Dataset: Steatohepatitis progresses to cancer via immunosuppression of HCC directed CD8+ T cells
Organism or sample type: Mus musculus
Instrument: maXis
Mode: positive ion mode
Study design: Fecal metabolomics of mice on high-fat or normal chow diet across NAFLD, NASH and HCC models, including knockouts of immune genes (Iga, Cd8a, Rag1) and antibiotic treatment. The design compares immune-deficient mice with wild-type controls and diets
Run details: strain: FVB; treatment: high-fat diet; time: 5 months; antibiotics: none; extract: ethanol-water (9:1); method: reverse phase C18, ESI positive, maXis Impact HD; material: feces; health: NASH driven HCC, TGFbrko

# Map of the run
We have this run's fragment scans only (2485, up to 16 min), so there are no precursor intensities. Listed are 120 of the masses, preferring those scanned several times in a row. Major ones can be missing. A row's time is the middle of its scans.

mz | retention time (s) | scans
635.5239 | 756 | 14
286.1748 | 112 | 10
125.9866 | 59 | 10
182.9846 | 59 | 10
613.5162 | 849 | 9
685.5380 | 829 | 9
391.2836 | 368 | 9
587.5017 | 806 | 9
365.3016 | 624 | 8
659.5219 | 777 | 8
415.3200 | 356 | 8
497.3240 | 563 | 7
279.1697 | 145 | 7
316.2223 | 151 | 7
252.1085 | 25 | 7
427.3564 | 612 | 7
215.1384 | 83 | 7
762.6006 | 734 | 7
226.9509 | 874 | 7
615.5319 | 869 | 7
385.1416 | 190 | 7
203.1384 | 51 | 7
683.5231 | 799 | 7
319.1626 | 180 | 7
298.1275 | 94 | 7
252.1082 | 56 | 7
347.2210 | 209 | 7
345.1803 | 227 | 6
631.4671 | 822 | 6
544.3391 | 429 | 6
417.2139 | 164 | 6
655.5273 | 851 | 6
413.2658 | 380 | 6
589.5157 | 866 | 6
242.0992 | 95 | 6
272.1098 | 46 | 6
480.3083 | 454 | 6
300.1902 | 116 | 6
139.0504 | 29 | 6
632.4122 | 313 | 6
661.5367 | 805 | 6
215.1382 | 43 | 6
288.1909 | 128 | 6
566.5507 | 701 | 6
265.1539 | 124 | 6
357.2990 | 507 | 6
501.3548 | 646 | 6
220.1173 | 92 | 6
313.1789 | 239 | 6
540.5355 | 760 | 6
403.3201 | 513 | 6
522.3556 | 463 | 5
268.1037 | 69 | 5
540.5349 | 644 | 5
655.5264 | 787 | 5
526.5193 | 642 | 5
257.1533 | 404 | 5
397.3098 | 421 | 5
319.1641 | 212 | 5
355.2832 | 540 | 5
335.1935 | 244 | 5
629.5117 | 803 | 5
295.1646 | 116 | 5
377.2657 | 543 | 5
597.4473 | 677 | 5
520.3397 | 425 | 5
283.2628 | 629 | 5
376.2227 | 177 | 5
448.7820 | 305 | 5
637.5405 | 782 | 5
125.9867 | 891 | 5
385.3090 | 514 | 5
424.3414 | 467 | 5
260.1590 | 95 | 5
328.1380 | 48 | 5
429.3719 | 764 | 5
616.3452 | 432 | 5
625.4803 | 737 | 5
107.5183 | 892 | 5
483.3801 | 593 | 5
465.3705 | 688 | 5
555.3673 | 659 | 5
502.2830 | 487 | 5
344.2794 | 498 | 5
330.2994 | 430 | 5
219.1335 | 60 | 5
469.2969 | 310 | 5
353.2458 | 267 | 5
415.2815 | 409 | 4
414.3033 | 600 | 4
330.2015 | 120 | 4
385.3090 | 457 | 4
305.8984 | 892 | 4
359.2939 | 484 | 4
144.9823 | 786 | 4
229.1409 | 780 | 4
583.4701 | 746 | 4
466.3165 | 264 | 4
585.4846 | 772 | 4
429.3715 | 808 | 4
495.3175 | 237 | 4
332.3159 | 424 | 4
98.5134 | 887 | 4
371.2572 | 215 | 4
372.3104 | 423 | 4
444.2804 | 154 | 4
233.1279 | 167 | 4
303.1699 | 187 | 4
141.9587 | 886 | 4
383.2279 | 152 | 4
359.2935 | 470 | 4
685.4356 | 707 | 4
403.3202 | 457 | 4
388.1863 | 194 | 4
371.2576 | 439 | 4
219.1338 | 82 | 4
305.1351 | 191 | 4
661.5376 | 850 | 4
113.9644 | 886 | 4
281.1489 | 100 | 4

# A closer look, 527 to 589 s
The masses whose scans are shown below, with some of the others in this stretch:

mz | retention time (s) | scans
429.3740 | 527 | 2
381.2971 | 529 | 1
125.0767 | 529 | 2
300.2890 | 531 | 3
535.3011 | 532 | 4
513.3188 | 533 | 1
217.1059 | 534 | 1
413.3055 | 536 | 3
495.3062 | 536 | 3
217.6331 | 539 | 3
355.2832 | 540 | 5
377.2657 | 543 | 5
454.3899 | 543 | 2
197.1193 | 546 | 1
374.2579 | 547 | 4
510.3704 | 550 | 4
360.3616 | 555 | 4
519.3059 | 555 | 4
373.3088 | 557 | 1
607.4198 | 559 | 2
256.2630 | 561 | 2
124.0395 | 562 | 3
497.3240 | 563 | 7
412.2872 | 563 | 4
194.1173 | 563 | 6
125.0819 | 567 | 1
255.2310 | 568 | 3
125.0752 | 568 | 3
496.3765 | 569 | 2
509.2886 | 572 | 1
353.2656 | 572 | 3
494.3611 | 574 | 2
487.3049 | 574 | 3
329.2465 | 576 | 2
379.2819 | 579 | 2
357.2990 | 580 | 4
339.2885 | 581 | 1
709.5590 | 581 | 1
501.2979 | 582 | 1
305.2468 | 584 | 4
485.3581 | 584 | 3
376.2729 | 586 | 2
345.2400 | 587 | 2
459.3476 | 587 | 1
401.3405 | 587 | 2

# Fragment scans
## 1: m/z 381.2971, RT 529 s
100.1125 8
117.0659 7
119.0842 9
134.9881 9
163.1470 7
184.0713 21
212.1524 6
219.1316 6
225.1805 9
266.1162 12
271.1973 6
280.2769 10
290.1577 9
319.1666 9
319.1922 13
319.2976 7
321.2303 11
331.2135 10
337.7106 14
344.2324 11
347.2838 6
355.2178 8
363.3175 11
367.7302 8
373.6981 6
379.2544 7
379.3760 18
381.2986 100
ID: Small ions: 117.0659 C4H9N2O2+, 100.1125 C6H14N+.

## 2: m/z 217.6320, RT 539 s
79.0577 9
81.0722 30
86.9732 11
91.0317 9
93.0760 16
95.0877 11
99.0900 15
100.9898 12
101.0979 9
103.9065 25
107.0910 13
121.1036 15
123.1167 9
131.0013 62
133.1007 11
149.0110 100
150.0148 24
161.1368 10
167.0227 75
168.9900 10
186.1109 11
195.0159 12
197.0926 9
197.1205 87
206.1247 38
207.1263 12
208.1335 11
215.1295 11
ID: Not annotated.

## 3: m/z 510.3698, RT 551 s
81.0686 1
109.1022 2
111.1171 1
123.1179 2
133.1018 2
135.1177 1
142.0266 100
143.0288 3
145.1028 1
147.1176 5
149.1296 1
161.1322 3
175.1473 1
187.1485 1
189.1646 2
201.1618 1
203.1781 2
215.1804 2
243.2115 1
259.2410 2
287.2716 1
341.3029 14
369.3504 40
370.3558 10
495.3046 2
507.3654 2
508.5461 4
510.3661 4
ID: [M+H]+ of C29H52NO4P; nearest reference CC(C)CCCC(C)C1CCC2C3CC=C4CC(OP(=O)(O)OCCN)CCC4(C)C3CCC12C, or a close isomer.
Fragment ions: 109.1022 C8H13+; 111.1171 C8H15+; 123.1179 C9H15+; 133.1018 C10H13+; 135.1177 C10H15+; 142.0266 C2H9NO4P+; 147.1176 C11H15+; 161.1322 C12H17+; 187.1485 C14H19+; 189.1646 C14H21+; 215.1804 C16H23+; 243.2115 C18H27+; 369.3504 C27H45+; 510.3661 C29H53NO4P+ (precursor)

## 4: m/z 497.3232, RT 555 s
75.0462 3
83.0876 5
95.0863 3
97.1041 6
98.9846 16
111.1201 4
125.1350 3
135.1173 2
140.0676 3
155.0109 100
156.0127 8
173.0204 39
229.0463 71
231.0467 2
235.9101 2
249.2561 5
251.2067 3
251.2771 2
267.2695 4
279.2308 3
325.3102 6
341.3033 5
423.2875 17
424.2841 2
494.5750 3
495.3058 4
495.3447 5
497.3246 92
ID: Likely the lipid LPG O-18:1 (C24H49O8P, [M+H]+). Estimated probability 0.89.
Fragment ions: 98.9846 H4O4P+; 155.0109 C3H8O5P+; 173.0204 C3H10O6P+; 267.2695 C18H35O+; 325.3102 C21H41O2+; 423.2875 C21H44O6P+ (C3H6O2 lost); 497.3246 C24H50O8P+ (precursor)

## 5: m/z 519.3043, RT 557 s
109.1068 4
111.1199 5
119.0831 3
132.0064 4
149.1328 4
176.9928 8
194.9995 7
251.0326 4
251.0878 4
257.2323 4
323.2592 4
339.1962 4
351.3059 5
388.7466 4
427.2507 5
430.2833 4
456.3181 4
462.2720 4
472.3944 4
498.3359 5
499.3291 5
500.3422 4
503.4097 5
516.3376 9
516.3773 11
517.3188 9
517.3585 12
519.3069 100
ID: Small ions: 149.1328 C11H17+.

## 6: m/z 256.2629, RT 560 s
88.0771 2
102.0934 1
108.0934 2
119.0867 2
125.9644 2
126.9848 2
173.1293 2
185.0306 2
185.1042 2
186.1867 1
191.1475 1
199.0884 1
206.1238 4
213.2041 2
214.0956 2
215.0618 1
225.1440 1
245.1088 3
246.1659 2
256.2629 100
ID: Composition C16H34NO+; not identified further. A better scan would help confirm this.

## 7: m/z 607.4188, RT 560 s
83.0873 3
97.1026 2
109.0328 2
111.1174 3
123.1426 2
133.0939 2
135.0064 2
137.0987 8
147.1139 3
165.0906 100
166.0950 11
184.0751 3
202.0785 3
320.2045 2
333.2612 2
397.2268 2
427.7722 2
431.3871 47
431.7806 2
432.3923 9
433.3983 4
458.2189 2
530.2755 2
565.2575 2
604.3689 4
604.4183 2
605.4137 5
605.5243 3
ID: Ion formula probably C35H59O8+. A better scan would help confirm this. Estimated probability 0.82.
Fragment ions: 165.0906 C10H13O2+; 431.3871 C29H51O2+

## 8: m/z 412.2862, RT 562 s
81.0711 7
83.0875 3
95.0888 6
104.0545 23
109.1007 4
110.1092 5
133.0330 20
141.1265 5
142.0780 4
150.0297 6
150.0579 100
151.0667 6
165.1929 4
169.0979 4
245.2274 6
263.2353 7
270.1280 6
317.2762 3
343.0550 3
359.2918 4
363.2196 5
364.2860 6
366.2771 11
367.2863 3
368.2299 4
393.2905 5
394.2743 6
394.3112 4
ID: Likely the lipid FA 18:2 amide of methionine (C23H41NO3S, [M+H]+). Estimated probability 0.75.
Fragment ions: 150.0579 C5H12NO2S+; 245.2274 C18H29+; 364.2860 C22H38NO3+ (CH4S lost)

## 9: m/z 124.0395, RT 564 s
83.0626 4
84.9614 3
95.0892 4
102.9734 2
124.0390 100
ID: Ion formula probably C6H6NO2+. A better scan would help confirm this.

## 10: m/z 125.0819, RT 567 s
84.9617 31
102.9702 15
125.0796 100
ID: Ion formula probably C5H9N4+. A better scan would help confirm this.

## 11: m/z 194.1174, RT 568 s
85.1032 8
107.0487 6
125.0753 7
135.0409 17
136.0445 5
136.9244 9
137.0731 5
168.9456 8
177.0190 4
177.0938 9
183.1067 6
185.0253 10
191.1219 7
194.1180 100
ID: Ion formula probably C11H16NO2+.

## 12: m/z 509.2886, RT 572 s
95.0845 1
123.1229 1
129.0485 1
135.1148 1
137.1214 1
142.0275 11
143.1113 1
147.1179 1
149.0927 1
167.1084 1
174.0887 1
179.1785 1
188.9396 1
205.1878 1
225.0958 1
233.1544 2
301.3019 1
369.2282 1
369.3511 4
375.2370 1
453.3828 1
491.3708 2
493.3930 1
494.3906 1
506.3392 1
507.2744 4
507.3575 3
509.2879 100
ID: Ion formula probably C29H42NaO6+. This ion alone may not settle the call.

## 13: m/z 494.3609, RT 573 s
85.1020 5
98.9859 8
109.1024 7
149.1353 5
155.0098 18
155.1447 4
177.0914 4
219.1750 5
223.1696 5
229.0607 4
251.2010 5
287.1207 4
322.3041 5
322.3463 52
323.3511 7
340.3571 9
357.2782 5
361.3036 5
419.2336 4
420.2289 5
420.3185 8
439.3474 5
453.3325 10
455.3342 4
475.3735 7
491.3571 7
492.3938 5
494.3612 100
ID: A weak lead: LPE O-20:1, C25H52NO6P, [M+H]+. Estimated probability 0.58.
Fragment ions: 85.1020 C6H13+; 155.0098 C3H8O5P+; 177.0914 C11H13O2+; 219.1750 C15H23O+; 223.1696 C14H23O2+; 251.2010 C16H27O2+; 322.3463 C22H44N+; 340.3571 C22H46NO+; 357.2782 C24H37O2+; 453.3325 C23H50O6P+ (C2H3N lost); 494.3612 C25H53NO6P+ (precursor)

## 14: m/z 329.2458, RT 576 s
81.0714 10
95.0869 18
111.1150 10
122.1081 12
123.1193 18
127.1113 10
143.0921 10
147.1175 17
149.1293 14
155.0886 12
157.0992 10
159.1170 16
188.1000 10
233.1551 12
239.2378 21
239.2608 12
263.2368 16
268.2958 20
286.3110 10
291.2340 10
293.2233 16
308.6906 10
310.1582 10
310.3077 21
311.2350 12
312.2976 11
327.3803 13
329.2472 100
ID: Ion formula probably C22H33O2+. A better scan would help confirm this.

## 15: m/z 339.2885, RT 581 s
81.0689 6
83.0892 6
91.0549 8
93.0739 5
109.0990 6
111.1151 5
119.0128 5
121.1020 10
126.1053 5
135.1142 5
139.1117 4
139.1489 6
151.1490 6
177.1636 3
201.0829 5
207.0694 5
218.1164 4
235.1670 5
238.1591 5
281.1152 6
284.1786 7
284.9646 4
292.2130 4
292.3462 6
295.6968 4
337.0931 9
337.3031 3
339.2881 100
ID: Ion formula probably C21H39O3+.

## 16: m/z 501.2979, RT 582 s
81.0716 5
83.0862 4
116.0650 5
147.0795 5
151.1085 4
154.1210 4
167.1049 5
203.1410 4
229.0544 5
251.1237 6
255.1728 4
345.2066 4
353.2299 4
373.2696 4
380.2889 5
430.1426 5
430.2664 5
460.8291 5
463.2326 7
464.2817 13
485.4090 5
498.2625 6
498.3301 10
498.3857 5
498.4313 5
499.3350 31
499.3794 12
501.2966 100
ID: Small ions: 83.0862 C6H11+.

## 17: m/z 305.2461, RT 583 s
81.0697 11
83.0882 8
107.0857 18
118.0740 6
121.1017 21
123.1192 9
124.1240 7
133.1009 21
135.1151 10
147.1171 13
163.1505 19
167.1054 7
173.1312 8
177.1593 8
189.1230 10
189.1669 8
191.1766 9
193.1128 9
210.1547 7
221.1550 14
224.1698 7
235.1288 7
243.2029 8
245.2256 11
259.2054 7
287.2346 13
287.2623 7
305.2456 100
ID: Precursor loses C2H6O to 259.2054, C2H4O2 to 245.2256. Small ions: 147.1171 C11H15+, 133.1009 C10H13+, 121.1017 C9H13+, 107.0857 C8H11+, 81.0697 C6H9+.

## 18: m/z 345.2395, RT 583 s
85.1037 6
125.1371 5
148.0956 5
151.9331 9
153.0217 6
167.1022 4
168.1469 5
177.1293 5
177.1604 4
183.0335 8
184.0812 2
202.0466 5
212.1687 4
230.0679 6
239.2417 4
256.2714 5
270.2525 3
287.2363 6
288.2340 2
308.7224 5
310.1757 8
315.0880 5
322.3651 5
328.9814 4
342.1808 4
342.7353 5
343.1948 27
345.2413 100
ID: Composition C20H34NaO3+; not identified further. This ion alone may not settle the call.

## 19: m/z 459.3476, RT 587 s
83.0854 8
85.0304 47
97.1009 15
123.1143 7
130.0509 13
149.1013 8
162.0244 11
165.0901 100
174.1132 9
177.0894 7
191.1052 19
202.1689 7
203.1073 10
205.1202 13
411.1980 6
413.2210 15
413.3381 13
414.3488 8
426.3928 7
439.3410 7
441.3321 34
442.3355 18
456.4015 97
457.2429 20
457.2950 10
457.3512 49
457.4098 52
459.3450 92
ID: Composition C29H47O4+; not identified further. A better scan would help confirm this. Much of the strong signal is not assigned to this ion.

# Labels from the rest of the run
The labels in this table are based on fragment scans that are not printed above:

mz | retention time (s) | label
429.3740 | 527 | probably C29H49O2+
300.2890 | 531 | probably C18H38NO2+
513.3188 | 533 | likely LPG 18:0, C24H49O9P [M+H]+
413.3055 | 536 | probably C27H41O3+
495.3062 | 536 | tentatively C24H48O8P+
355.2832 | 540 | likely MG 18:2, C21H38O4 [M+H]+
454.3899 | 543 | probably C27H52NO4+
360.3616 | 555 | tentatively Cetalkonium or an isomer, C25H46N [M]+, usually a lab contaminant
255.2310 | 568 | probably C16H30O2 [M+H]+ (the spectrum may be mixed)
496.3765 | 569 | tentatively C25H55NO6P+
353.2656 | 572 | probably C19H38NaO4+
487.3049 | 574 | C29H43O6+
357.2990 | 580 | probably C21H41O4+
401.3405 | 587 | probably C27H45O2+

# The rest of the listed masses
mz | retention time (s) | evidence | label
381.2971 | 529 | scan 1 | not assigned
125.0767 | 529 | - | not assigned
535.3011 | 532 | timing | probably [M+Na]+ of the molecule that gives 513.3188 (likely LPG 18:0)
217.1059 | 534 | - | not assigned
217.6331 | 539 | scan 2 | not assigned
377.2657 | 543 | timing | probably [M+Na]+ of the molecule that gives 355.2832 (likely MG 18:2)
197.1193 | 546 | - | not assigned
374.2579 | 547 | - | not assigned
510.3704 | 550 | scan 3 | tentatively CC(C)CCCC(C)C1CCC2C3CC=C4CC(OP(=O)(O)OCCN)CCC4(C)C3CCC12C or an isomer, C29H52NO4P [M+H]+
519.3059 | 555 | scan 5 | not assigned
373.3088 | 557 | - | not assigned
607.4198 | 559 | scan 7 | tentatively C35H59O8+
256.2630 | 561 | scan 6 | probably C16H34NO+
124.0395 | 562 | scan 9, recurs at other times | tentatively C6H6NO2+ (perhaps background, or a peak's tail)
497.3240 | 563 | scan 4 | likely LPG O-18:1, C24H49O8P [M+H]+
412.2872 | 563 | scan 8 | likely FA 18:2 amide of methionine, C23H41NO3S [M+H]+
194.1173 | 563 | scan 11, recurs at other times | tentatively C11H16NO2+ (perhaps background, or a peak's tail)
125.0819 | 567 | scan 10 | tentatively C5H9N4+
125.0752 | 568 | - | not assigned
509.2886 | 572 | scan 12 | tentatively C29H42NaO6+
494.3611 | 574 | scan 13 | tentatively LPE O-20:1, C25H52NO6P [M+H]+
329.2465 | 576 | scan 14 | tentatively C22H33O2+
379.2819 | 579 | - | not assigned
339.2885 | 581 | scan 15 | tentatively C21H39O3+
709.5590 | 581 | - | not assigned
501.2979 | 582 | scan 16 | not assigned
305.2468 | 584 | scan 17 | not assigned
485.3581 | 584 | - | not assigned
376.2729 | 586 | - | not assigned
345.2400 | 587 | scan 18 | probably C20H34NaO3+
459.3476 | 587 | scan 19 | probably C29H47O4+ (the spectrum may be mixed)

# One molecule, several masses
- At 533 s, 2 masses probably come from one molecule, likely LPG 18:0 (C24H49O9P): 513.3188 [M+H]+ and 535.3011 [M+Na]+.
- At 540 s, 2 masses probably come from one molecule, likely MG 18:2 (C21H38O4): 355.2832 [M+H]+ and 377.2657 [M+Na]+.